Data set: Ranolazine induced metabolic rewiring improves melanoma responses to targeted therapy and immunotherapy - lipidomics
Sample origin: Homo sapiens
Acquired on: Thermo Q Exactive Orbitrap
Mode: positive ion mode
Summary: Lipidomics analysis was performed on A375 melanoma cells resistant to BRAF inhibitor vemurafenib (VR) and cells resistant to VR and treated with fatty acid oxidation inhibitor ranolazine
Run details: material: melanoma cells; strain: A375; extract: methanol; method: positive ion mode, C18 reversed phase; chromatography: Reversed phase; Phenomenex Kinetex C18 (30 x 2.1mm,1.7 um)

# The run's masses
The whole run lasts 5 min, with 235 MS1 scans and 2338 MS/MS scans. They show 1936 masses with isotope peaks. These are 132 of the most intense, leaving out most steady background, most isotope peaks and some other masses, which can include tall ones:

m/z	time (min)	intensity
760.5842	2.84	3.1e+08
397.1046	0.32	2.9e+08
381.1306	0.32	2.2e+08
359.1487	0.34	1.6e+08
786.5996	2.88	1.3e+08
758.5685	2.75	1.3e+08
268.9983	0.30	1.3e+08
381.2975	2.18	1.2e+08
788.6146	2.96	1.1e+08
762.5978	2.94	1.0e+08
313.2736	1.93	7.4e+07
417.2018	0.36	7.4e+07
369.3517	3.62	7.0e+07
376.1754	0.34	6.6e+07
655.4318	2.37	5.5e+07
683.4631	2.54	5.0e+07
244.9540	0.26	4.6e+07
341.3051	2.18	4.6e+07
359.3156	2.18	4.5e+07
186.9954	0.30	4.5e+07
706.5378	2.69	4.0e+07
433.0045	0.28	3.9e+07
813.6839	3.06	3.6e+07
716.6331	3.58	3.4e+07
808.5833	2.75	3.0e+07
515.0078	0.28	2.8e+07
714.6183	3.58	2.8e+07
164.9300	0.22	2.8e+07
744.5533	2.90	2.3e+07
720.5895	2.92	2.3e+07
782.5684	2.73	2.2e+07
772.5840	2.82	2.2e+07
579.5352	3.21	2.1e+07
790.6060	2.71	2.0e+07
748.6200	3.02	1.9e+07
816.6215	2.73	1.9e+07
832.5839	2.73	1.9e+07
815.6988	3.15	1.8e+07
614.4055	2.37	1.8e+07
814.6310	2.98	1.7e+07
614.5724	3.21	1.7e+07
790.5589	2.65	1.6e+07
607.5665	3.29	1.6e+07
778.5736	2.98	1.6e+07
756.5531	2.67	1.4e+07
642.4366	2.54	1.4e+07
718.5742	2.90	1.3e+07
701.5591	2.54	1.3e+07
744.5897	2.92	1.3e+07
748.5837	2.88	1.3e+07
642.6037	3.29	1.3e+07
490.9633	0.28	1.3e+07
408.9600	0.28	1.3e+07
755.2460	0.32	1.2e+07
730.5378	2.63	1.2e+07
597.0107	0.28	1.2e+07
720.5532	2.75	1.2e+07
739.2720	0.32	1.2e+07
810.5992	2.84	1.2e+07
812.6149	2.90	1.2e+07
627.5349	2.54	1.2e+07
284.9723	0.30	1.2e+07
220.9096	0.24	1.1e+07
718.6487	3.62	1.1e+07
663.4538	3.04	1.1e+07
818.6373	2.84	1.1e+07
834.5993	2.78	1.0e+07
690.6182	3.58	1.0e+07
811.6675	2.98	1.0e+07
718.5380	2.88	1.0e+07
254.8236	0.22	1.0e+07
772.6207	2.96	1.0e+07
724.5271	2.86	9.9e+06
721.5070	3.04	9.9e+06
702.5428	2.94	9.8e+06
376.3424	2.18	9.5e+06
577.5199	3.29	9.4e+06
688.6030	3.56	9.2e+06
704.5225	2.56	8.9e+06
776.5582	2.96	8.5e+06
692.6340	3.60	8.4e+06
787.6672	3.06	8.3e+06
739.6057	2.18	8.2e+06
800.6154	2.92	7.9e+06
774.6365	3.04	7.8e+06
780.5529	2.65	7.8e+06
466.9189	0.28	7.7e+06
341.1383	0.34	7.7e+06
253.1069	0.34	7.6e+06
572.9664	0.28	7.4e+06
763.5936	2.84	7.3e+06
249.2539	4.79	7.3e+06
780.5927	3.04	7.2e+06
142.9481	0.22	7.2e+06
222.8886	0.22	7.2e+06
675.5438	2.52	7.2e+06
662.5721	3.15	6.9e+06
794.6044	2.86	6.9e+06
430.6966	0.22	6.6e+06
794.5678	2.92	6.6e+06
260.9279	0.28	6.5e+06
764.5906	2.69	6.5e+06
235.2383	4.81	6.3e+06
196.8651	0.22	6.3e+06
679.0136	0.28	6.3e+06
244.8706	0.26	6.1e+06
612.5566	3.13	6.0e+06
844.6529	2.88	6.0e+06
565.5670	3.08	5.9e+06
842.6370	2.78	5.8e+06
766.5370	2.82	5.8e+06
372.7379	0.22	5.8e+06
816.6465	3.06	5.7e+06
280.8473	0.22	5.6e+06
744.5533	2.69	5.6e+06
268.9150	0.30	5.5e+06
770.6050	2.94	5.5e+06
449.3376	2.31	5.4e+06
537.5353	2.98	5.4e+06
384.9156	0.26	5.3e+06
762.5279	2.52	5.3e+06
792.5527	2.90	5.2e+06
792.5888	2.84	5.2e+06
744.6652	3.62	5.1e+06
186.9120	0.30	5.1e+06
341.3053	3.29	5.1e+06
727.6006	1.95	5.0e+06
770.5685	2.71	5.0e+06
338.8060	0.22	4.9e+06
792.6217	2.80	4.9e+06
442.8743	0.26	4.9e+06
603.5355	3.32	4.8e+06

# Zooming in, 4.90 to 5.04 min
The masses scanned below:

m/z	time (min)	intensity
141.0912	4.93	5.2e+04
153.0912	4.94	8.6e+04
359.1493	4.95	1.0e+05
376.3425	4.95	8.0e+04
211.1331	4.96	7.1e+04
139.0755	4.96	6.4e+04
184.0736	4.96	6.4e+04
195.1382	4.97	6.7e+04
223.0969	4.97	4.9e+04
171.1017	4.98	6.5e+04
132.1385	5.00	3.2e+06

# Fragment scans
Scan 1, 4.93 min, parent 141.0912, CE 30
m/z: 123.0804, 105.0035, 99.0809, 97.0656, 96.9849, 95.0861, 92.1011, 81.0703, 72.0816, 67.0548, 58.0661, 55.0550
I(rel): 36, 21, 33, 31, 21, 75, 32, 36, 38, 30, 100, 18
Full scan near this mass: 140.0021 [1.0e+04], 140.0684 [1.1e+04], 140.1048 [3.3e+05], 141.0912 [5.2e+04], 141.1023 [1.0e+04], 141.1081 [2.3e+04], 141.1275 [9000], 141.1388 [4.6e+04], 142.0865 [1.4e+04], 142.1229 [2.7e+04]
Ion C8H13O2+, likely [M+H]+ of C8H12O2; structure open. Confidence 0.91. The spectrum may be mixed.
Peaks: 55.0550 C4H7+; 67.0548 C5H7+; 81.0703 C6H9+; 95.0861 C7H11+; 97.0656 C6H9O+; 99.0809 C6H11O+; 123.0804 C8H11O+
Ranked candidates for C8H12O2 [M+H]+: 2,4-hexadienyl acetate, CC=CC=CCOC(C)=O (6%); pent-2-enyl prop-2-enoate, C=CC(=O)OCC=CCC (5%); 3-methylbut-2-enyl prop-2-enoate, C=CC(=O)OCC=C(C)C (3%); other (86%)

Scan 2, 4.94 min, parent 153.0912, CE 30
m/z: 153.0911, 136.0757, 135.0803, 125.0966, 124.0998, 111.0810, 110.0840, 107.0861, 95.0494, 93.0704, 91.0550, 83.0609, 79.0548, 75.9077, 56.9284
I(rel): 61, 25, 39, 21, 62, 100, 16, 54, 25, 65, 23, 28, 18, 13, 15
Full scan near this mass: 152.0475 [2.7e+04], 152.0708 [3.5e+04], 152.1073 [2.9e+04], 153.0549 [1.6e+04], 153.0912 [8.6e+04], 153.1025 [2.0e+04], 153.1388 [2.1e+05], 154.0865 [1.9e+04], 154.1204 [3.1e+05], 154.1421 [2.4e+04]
Composition C9H13O2+; not identified further. Confidence 1.00.
Peaks: 79.0548 C6H7+; 91.0550 C7H7+; 93.0704 C7H9+; 95.0494 C6H7O+; 107.0861 C8H11+; 111.0810 C7H11O+; 125.0966 C8H13O+; 135.0803 C9H11O+; 153.0911 C9H13O2+ precursor

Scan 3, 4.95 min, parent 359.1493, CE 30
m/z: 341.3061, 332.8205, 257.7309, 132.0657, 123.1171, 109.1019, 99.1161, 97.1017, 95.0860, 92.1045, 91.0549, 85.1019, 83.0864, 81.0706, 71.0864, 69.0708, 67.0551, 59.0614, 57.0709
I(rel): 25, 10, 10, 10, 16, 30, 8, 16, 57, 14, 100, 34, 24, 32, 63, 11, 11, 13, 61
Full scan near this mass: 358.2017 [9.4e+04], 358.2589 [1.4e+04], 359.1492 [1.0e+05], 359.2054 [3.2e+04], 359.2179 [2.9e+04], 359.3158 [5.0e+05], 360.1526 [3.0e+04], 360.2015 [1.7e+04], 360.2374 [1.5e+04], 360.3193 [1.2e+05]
Best ion formula, uncertain: C20H23O6+. This ion alone may not settle the call. Confidence 0.69. The spectrum may be mixed.
Peaks: 57.0709 C4H9+; 67.0551 C5H7+; 69.0708 C5H9+; 71.0864 C5H11+; 81.0706 C6H9+; 83.0864 C6H11+; 85.1019 C6H13+; 91.0549 C7H7+; 95.0860 C7H11+; 97.1017 C7H13+; 109.1019 C8H13+; 123.1171 C9H15+

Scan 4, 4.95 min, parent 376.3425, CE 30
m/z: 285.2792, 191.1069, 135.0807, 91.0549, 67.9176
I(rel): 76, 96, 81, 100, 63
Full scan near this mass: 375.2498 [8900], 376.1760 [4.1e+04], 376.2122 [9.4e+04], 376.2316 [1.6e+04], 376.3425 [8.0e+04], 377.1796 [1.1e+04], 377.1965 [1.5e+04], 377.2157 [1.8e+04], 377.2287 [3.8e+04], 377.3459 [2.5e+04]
Best ion formula, uncertain: C21H46NO4+. The spectrum may be mixed.

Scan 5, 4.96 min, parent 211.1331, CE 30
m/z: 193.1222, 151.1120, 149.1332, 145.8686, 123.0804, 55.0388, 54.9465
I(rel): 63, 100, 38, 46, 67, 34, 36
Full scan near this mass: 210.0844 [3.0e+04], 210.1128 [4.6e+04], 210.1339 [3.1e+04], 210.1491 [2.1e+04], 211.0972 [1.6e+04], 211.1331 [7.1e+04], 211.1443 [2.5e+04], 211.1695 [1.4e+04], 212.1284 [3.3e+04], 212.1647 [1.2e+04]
Composition C12H19O3+; not identified further. Confidence 0.94.
Peaks: 123.0804 C8H11O+; 149.1332 C11H17+; 151.1120 C10H15O+

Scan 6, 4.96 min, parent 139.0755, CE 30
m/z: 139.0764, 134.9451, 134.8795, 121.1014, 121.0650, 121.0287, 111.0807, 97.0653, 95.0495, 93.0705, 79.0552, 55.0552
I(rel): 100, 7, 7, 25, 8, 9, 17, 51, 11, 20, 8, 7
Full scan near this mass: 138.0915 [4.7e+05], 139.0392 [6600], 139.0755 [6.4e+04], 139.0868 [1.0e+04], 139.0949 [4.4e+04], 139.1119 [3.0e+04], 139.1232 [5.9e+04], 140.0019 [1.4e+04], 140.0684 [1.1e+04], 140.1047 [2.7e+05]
Composition C8H11O2+; not identified further. Confidence 1.00.
Peaks: 55.0552 C4H7+; 79.0552 C6H7+; 93.0705 C7H9+; 95.0495 C6H7O+; 97.0653 C6H9O+; 111.0807 C7H11O+; 121.0650 C8H9O+; 139.0764 C8H11O2+ precursor
Ranked candidates for C8H10O2 [M+H]+: 2-Acetyl-3,5-dimethylfuran, CC(=O)c1oc(C)cc1C (5%); 3-Acetyl-2,5-dimethylfuran, CC(=O)c1cc(C)oc1C (5%); 1-(4,5-dimethylfuran-2-yl)ethanone, CC(=O)c1cc(C)c(C)o1 (4%); [(E)-hex-2-en-4-ynyl] acetate, CC#CC=CCOC(C)=O (3%); other (83%)

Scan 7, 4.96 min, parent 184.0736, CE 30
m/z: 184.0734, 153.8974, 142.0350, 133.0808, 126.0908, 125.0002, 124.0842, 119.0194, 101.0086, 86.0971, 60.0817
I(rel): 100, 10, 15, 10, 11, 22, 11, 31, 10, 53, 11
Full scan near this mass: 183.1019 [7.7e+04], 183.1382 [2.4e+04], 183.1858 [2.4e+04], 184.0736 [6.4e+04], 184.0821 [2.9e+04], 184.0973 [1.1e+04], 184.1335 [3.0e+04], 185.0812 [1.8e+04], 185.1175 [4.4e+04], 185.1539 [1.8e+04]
Composition C5H15NO4P+; not identified further. The spectrum may be mixed.

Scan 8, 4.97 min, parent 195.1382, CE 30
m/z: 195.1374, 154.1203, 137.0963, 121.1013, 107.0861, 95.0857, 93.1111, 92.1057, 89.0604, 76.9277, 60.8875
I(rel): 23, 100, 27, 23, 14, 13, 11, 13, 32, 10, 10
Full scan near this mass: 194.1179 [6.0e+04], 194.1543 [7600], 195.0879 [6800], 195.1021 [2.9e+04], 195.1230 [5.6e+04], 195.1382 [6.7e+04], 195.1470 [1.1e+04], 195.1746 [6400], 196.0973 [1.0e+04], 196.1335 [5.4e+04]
Ion C12H19O2+, likely [M+H]+ of C12H18O2; structure open. The spectrum may be mixed.

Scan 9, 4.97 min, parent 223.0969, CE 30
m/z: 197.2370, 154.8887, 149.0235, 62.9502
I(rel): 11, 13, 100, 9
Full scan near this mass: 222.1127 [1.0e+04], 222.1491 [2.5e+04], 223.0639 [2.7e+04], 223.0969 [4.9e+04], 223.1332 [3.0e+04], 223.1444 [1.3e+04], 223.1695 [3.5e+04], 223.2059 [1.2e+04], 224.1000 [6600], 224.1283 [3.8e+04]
Tentatively Diethyl phthalate, CCOC(=O)c1ccccc1C(=O)OCC or a related isomer (C12H14O4, [M+H]+). Confidence 0.52. The spectrum may be mixed.
Peaks: 149.0235 C8H5O3+
Ranked candidates for C12H14O4 [M+H]+: Diethyl phthalate, CCOC(=O)c1ccccc1C(=O)OCC (48%); Monobutyl phthalate, CCCCOC(=O)c1ccccc1C(=O)O (27%); other (25%)

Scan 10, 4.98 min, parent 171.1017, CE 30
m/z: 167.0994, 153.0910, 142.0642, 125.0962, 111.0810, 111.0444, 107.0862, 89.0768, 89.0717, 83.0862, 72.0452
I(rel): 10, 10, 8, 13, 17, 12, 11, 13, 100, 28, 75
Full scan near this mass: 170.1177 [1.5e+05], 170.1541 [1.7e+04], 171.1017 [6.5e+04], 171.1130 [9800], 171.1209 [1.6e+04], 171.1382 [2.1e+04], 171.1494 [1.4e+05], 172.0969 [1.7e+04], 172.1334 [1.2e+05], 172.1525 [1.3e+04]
Composition C9H15O3+; not identified further. This ion alone may not settle the call. The spectrum may be mixed.

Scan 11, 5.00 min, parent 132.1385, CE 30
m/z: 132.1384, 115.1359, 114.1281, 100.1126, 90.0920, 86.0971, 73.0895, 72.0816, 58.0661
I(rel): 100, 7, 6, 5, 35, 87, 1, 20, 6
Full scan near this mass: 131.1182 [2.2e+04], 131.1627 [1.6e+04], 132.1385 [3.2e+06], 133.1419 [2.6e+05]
Composition C7H18NO+; not identified further. Confidence 1.00. Likely class: Organonitrogen compounds.
Peaks: 58.0661 C3H8N+; 72.0816 C4H10N+; 86.0971 C5H12N+; 90.0920 C4H12NO+; 100.1126 C6H14N+; 114.1281 C7H16N+; 132.1384 C7H18NO+ precursor

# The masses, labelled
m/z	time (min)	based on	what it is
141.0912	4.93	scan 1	probably C8H12O2 [M+H]+ (the spectrum may be mixed)
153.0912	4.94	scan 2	C9H13O2+
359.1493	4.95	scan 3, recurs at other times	tentatively C20H23O6+ (the spectrum may be mixed) (perhaps background, or a peak's tail)
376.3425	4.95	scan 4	tentatively C21H46NO4+ (the spectrum may be mixed)
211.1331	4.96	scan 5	C12H19O3+
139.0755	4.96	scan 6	C8H11O2+
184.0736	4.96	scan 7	probably C5H15NO4P+ (the spectrum may be mixed)
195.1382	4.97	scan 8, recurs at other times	probably C12H18O2 [M+H]+ (the spectrum may be mixed) (perhaps background, or a peak's tail)
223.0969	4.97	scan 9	tentatively Diethyl phthalate or an isomer, C12H14O4 [M+H]+ (the spectrum may be mixed), usually a lab contaminant
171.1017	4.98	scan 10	probably C9H15O3+ (the spectrum may be mixed)
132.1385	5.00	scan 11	C7H18NO+